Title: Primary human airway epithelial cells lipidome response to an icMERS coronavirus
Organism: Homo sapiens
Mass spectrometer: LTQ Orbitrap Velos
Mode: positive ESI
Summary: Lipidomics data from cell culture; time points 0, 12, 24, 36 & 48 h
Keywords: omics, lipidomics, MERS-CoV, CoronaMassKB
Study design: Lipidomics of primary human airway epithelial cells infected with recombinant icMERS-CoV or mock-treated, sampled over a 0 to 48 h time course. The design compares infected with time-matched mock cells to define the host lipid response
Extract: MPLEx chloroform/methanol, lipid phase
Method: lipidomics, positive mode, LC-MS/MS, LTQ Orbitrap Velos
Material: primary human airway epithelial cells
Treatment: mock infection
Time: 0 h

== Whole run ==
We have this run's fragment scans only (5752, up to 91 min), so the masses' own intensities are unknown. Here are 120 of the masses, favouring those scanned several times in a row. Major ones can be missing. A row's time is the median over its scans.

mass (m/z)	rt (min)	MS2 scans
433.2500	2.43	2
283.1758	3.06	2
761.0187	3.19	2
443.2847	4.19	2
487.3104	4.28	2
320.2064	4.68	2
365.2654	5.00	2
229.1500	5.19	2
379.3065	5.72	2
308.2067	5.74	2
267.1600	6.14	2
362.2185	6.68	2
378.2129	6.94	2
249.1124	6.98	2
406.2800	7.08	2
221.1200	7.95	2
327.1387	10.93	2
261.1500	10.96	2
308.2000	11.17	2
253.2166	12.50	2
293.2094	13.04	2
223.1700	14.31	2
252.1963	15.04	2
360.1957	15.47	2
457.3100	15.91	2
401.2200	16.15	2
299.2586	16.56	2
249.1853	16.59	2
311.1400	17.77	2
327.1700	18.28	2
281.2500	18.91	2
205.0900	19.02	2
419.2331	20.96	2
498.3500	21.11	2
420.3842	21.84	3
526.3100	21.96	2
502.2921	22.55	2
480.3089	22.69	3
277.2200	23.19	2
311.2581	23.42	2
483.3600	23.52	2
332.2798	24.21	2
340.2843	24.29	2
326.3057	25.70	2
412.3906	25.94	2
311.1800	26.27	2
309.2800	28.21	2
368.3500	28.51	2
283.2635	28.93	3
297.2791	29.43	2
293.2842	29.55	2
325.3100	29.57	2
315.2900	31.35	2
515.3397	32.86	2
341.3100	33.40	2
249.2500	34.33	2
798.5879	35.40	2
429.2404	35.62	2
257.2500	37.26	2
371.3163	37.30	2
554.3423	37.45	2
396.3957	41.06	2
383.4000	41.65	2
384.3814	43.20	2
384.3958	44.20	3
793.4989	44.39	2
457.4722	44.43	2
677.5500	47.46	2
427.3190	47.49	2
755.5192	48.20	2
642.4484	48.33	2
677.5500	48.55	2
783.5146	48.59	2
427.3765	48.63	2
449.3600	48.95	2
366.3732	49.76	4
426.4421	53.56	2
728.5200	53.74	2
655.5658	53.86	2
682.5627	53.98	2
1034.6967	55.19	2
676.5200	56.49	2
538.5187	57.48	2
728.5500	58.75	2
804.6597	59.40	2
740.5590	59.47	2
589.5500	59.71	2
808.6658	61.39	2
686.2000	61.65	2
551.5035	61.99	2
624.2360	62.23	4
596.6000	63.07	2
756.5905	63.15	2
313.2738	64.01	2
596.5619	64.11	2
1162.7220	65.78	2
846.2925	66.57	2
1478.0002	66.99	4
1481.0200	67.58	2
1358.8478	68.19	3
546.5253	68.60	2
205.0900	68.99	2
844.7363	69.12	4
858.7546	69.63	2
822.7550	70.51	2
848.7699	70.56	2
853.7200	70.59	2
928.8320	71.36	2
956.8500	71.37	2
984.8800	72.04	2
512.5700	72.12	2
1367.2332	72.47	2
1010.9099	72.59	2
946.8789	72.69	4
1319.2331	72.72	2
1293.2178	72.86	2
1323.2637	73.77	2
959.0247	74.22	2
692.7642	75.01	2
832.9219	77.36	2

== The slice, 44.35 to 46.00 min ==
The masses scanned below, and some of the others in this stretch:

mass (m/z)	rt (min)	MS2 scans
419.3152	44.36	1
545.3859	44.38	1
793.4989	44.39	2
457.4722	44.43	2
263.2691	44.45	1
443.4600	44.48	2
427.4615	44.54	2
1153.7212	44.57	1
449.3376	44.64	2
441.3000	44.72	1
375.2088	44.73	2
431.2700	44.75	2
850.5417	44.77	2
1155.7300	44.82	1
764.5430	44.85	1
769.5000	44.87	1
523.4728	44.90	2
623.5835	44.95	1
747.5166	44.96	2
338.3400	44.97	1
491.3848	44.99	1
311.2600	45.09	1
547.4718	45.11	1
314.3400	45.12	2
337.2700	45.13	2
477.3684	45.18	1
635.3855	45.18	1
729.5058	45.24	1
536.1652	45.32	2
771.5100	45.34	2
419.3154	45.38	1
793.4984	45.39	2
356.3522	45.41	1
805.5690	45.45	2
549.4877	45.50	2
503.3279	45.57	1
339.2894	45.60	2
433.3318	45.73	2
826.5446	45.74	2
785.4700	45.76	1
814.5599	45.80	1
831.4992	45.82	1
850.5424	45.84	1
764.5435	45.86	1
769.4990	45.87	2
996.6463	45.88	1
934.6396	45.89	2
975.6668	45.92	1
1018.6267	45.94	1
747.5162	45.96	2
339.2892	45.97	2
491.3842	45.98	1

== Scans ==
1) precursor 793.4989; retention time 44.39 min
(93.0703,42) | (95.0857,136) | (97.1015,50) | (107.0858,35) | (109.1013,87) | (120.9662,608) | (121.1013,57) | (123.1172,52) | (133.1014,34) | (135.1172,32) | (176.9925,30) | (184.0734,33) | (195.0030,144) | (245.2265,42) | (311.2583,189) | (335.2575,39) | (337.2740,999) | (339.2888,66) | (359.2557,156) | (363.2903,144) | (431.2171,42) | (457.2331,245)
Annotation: Ion formula probably C42H75NaO10P+.
Assigned peaks: 93.0703 = C7H9+ | 95.0857 = C7H11+ | 97.1015 = C7H13+ | 109.1013 = C8H13+ | 121.1013 = C9H13+ | 123.1172 = C9H15+ | 195.0030 = C3H9NaO6P+ | 245.2265 = C18H29+ | 311.2583 = C19H35O3+ | 337.2740 = C21H37O3+ | 359.2557 = C21H36NaO3+ | 363.2903 = C23H39O3+ | 431.2171 = C19H37NaO7P+

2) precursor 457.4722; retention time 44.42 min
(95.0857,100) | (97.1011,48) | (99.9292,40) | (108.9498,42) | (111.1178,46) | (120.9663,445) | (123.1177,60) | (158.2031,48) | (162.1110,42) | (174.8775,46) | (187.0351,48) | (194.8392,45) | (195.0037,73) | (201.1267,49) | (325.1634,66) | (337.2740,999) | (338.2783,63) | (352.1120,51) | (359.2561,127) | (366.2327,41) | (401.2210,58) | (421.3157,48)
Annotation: By mass alone: 123.1177 C9H15+, 95.0857 C7H11+. No confident formula. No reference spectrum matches.

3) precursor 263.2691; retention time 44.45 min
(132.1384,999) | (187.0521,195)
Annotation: Ion formula probably C14H35N2O2+. Estimated probability 0.74.
Assigned peaks: 132.1384 = C7H18NO+ (C7H17NO lost)

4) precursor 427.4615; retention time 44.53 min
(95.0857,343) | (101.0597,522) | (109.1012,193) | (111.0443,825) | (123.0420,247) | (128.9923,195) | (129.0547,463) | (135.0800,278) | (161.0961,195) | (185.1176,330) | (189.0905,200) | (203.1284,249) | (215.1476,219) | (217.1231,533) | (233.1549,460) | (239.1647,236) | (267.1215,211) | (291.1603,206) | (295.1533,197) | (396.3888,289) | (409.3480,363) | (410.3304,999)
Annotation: By mass alone: 109.1012 C8H13+, 95.0857 C7H11+. No confident formula. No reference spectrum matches.

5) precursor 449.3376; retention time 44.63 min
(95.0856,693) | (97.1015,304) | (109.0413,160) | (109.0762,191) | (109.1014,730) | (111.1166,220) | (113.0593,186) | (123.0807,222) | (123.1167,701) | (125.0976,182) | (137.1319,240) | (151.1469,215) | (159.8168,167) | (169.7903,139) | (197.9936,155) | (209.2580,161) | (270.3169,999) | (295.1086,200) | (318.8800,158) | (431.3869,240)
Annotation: By mass alone: 137.1319 C10H17+, 123.1167 C9H15+, 111.1166 C8H15+, 109.1014 C8H13+, 109.0762 C6H9N2+, 97.1015 C7H13+, 95.0856 C7H11+. Ranked ion formulas (unconfirmed): C26H45N2O4+, score 0.41. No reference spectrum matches.

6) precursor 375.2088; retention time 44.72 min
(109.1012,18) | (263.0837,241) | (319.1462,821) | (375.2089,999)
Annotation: Losses from the precursor: C4H8 to 319.1462. Ranked ion formulas (unconfirmed): C21H28FN2O3+, score 0.15. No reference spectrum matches.

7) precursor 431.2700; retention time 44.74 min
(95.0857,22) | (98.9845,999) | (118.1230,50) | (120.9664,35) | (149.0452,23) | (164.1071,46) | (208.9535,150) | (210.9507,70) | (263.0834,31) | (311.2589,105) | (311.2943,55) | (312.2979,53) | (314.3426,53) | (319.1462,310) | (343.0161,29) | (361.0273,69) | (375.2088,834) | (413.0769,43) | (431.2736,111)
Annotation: Losses from the precursor: C4H8 to 375.2088. By mass alone: 118.1230 C6H16NO+. No confident formula. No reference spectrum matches.

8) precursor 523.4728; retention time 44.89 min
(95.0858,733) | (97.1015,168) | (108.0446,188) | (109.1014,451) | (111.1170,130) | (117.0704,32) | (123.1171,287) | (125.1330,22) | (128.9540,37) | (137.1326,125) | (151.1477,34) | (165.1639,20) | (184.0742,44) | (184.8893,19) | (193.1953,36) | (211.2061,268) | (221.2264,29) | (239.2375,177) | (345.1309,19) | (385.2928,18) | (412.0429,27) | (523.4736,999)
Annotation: Ion formula probably C33H63O4+.
Assigned peaks: 95.0858 = C7H11+ | 97.1015 = C7H13+ | 109.1014 = C8H13+ | 111.1170 = C8H15+ | 117.0704 = C9H9+ | 123.1171 = C9H15+ | 137.1326 = C10H17+ | 151.1477 = C11H19+ | 193.1953 = C14H25+ | 211.2061 = C14H27O+ | 239.2375 = C16H31O+ | 523.4736 = C33H63O4+ (precursor)

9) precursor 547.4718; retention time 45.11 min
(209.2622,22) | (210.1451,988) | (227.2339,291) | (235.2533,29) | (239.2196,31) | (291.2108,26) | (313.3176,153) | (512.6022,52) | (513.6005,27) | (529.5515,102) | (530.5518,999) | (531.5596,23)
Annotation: Ion formula probably C35H63O4+. This scan alone may not settle the call. Some main peaks are unassigned, so the spectrum may be mixed.

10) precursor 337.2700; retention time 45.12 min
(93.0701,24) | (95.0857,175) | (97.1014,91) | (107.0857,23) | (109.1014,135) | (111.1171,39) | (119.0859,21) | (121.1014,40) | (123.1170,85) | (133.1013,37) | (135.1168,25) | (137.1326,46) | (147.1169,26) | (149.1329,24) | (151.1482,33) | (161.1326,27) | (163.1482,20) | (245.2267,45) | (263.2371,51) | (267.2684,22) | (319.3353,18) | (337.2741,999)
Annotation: By mass alone: 137.1326 C10H17+, 135.1168 C10H15+, 133.1013 C10H13+, 123.1170 C9H15+, 121.1014 C9H13+, 119.0859 C9H11+, 111.1171 C8H15+, 109.1014 C8H13+, 107.0857 C8H11+, 97.1014 C7H13+, 95.0857 C7H11+, 93.0701 C7H9+. No confident formula. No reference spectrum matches.

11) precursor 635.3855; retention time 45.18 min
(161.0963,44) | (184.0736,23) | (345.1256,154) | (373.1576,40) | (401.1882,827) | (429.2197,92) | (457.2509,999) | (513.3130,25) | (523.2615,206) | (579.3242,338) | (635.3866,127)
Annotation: Losses from the precursor: C4H8 to 579.3242. Ranked ion formulas (unconfirmed): C39H56O5P+, score 0.35. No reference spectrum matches.

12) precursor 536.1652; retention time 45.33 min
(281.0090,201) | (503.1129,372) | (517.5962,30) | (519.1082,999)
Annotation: Reads as siloxane background ion. This scan alone may not settle the call. Estimated probability 0.93.

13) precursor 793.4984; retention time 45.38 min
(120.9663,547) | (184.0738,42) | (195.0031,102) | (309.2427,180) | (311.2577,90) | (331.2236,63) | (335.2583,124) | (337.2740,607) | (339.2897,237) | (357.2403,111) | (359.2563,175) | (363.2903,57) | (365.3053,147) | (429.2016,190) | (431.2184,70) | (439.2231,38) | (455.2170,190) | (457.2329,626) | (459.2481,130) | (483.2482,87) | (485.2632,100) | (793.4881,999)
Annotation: Ion formula probably C42H75NaO10P+.
Assigned peaks: 195.0031 = C3H9NaO6P+ | 309.2427 = C19H33O3+ | 331.2236 = C19H32NaO3+ | 335.2583 = C21H35O3+ | 337.2740 = C21H37O3+ | 339.2897 = C21H39O3+ | 359.2563 = C21H36NaO3+ | 363.2903 = C23H39O3+ | 429.2016 = C19H35NaO7P+ | 455.2170 = C21H37NaO7P+ | 457.2329 = C21H39NaO7P+ | 459.2481 = C21H41NaO7P+ | 483.2482 = C23H41NaO7P+ | 485.2632 = C23H43NaO7P+

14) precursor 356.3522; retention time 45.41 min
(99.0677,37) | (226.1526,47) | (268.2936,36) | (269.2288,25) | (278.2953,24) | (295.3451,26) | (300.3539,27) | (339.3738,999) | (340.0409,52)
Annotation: Ion formula probably C22H46NO2+.

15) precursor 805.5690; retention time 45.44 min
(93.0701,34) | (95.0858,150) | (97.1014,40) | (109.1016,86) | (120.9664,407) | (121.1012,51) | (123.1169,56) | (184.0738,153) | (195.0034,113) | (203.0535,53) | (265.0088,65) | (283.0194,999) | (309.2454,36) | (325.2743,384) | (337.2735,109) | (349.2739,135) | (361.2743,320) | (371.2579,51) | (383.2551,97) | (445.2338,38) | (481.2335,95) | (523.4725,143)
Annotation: By mass alone: 123.1169 C9H15+, 121.1012 C9H13+, 109.1016 C8H13+, 95.0858 C7H11+. No confident formula. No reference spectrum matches.

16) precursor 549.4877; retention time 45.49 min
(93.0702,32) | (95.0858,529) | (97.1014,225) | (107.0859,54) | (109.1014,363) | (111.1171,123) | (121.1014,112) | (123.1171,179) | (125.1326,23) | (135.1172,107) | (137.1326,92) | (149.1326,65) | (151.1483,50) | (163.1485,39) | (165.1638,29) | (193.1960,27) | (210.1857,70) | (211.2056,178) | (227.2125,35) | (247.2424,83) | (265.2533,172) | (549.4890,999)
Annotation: Ion C35H65O4+, likely [M+H-H2O]+ of C35H66O5; structure open. Estimated probability 0.89. Likely class: Glycerolipids.
Assigned peaks: 93.0702 = C7H9+ | 95.0858 = C7H11+ | 97.1014 = C7H13+ | 107.0859 = C8H11+ | 109.1014 = C8H13+ | 111.1171 = C8H15+ | 121.1014 = C9H13+ | 123.1171 = C9H15+ | 125.1326 = C9H17+ | 135.1172 = C10H15+ | 137.1326 = C10H17+ | 149.1326 = C11H17+ | 151.1483 = C11H19+ | 163.1485 = C12H19+ | 165.1638 = C12H21+ | 193.1960 = C14H25+ | 211.2056 = C14H27O+ | 247.2424 = C18H31+ | 265.2533 = C18H33O+ | 549.4890 = C35H65O4+ (precursor)

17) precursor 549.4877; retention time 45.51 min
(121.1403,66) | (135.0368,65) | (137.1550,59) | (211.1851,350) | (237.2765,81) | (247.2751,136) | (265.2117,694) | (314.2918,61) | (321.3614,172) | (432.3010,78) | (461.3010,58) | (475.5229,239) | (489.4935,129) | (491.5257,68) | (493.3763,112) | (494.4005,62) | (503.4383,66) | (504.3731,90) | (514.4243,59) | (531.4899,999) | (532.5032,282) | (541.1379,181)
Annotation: Composition C35H65O4+; not identified further. This scan alone may not settle the call.

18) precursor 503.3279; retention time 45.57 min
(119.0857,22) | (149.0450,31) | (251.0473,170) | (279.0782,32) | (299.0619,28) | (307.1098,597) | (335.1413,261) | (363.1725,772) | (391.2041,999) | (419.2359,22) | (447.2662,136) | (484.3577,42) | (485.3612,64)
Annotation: [M+H]+ of C30H47O4P; best candidate, uncertain: bis(2,4-ditert-butylphenyl) ethyl phosphate, CCOP(=O)(Oc1ccc(C(C)(C)C)cc1C(C)(C)C)Oc1ccc(C(C)(C)C)cc1C(C)(C)C. Estimated probability 0.65. Likely class: Organic phosphoric acids and derivatives.
Possible structures for C30H47O4P [M+H]+ (probability): bis(2,4-ditert-butylphenyl) ethyl phosphate, CCOP(=O)(Oc1ccc(C(C)(C)C)cc1C(C)(C)C)Oc1ccc(C(C)(C)C)cc1C(C)(C)C 0.65 | none of these 0.35
Assigned peaks: 251.0473 = C12H12O4P+ | 307.1098 = C16H20O4P+ (C14H28 lost) | 335.1413 = C18H24O4P+ (C12H24 lost) | 363.1725 = C20H28O4P+ (C10H20 lost) | 391.2041 = C22H32O4P+ (C8H16 lost) | 447.2662 = C26H40O4P+ (C4H8 lost)

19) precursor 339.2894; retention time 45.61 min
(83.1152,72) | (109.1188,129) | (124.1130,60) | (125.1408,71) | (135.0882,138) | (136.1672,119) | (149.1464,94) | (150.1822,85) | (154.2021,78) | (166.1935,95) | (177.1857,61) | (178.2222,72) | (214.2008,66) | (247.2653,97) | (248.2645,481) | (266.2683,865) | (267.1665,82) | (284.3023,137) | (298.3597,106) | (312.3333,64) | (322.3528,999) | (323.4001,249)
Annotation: Composition C21H39O3+; not identified further. This scan alone may not settle the call. Some main peaks are unassigned, so the spectrum may be mixed.

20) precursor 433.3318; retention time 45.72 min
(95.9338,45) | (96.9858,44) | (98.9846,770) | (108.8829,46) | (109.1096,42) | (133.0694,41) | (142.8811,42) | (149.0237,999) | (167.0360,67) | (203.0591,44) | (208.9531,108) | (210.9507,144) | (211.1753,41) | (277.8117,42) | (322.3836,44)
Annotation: Ion formula probably C27H45O4+.

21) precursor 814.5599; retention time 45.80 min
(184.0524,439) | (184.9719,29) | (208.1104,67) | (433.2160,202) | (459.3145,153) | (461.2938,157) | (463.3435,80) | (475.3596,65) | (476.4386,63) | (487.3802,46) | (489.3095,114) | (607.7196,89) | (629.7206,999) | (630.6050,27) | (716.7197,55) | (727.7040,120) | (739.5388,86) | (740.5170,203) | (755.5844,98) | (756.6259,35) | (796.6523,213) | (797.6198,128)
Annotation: Ion formula probably C44H81NO10P+. This scan alone may not settle the call. Some main peaks are unassigned, so the spectrum may be mixed.

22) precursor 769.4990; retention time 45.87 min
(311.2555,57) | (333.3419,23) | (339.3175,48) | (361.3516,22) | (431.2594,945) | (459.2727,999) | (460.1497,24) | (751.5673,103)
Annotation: Ion formula probably C40H75NaO10P+. This ion alone may not settle the call.

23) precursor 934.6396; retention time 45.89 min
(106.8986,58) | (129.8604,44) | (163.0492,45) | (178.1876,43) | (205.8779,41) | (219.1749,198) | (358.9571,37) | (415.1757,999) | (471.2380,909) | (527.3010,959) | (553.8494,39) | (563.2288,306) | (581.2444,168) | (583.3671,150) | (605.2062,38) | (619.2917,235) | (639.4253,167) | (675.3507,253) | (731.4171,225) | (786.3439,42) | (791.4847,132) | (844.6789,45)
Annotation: [M+NH4]+ of C56H84O10; best candidate, uncertain: CC(C)(C)c1cc(CCC(=O)OCC(CO)(COC(=O)CCc2cc(C(C)(C)C)c(O)c(C(C)(C)C)c2)COC(=O)CCc2cc(C(C)(C)C)c(O)c(C(C)(C)C)c2)cc(C(C)(C)C)c1O. Estimated probability 0.69.
Possible structures for C56H84O10 [M+NH4]+ (probability): CC(C)(C)c1cc(CCC(=O)OCC(CO)(COC(=O)CCc2cc(C(C)(C)C)c(O)c(C(C)(C)C)c2)COC(=O)CCc2cc(C(C)(C)C)c(O)c(C(C)(C)C)c2)cc(C(C)(C)C)c1O 0.69 | none of these 0.31
Assigned peaks: 219.1749 = C15H23O+ | 415.1757 = C23H27O7+ | 471.2380 = C27H35O7+ | 527.3010 = C31H43O7+ | 639.4253 = C39H59O7+

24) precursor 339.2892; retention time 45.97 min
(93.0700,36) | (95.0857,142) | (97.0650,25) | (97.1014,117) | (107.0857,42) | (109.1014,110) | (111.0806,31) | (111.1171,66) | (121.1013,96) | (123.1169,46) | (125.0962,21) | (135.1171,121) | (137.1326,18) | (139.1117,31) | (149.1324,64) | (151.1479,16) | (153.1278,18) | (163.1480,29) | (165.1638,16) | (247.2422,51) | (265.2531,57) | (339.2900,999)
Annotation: Ion C21H39O3+, likely [M+H-H2O]+ of C21H40O4; structure open. Estimated probability 0.84.
Assigned peaks: 93.0700 = C7H9+ | 95.0857 = C7H11+ | 97.0650 = C6H9O+ | 97.1014 = C7H13+ | 107.0857 = C8H11+ | 109.1014 = C8H13+ | 111.0806 = C7H11O+ | 111.1171 = C8H15+ | 121.1013 = C9H13+ | 123.1169 = C9H15+ | 125.0962 = C8H13O+ | 135.1171 = C10H15+ | 137.1326 = C10H17+ | 139.1117 = C9H15O+ | 149.1324 = C11H17+ (C10H22O3 lost) | 151.1479 = C11H19+ (C10H20O3 lost) | 153.1278 = C10H17O+ (C11H22O2 lost) | 163.1480 = C12H19+ (C9H20O3 lost) | 165.1638 = C12H21+ (C9H18O3 lost) | 247.2422 = C18H31+ (C3H8O3 lost) | 265.2531 = C18H33O+ (C3H6O2 lost) | 339.2900 = C21H39O3+ (precursor)

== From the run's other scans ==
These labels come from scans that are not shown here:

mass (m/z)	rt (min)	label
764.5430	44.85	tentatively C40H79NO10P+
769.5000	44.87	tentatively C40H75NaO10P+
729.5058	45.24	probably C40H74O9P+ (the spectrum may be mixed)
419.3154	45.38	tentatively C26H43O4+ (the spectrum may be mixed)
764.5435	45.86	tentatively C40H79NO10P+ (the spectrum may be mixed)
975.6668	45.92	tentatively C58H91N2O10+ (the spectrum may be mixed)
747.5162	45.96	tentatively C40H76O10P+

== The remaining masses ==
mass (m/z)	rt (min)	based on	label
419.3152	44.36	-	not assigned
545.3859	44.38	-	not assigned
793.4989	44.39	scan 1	tentatively C42H75NaO10P+
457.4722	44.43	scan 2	not assigned
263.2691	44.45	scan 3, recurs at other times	tentatively C14H35N2O2+ (perhaps background, or a peak's tail)
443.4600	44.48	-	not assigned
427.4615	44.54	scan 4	not assigned
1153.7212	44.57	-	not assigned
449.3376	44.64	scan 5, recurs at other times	not assigned (perhaps background, or a peak's tail)
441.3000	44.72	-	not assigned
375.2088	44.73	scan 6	not assigned
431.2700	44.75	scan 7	not assigned
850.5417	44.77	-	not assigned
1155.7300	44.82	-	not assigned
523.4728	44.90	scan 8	tentatively C33H63O4+
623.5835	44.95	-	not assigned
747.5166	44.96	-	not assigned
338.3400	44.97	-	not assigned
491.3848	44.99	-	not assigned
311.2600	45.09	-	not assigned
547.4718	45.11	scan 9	tentatively C35H63O4+ (the spectrum may be mixed)
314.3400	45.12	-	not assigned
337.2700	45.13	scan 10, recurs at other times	not assigned (perhaps background, or a peak's tail)
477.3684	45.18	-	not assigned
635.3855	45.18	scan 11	not assigned
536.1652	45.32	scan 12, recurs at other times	probably a siloxane background ion (perhaps background, or a peak's tail)
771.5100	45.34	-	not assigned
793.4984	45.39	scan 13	tentatively C42H75NaO10P+
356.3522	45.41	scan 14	tentatively C22H46NO2+
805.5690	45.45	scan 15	not assigned
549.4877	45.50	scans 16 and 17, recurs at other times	probably C35H66O5 [M+H-H2O]+ (perhaps background, or a peak's tail)
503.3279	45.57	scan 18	tentatively bis(2,4-ditert-butylphenyl) ethyl phosphate, C30H47O4P [M+H]+, usually a lab contaminant
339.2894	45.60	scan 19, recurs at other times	probably C21H39O3+ (the spectrum may be mixed) (perhaps background, or a peak's tail)
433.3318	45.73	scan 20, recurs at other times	tentatively C27H45O4+ (perhaps background, or a peak's tail)
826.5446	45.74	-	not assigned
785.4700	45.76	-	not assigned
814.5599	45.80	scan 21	tentatively C44H81NO10P+ (the spectrum may be mixed)
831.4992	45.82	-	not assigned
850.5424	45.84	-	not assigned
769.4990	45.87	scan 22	tentatively C40H75NaO10P+
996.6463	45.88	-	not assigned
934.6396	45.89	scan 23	tentatively CC(C)(C)c1cc(CCC(=O)OCC(CO)(COC(=O)CCc2cc(C(C)(C)C)c(O)c(C(C)(C)C)c2)COC(=O)CCc2cc(C(C)(C)C)c(O)c(C(C)(C)C)c2)cc(C(C)(C)C)c1O, C56H84O10 [M+NH4]+, usually a lab contaminant
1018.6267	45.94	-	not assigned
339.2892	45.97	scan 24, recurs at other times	probably C21H40O4 [M+H-H2O]+ (perhaps background, or a peak's tail)
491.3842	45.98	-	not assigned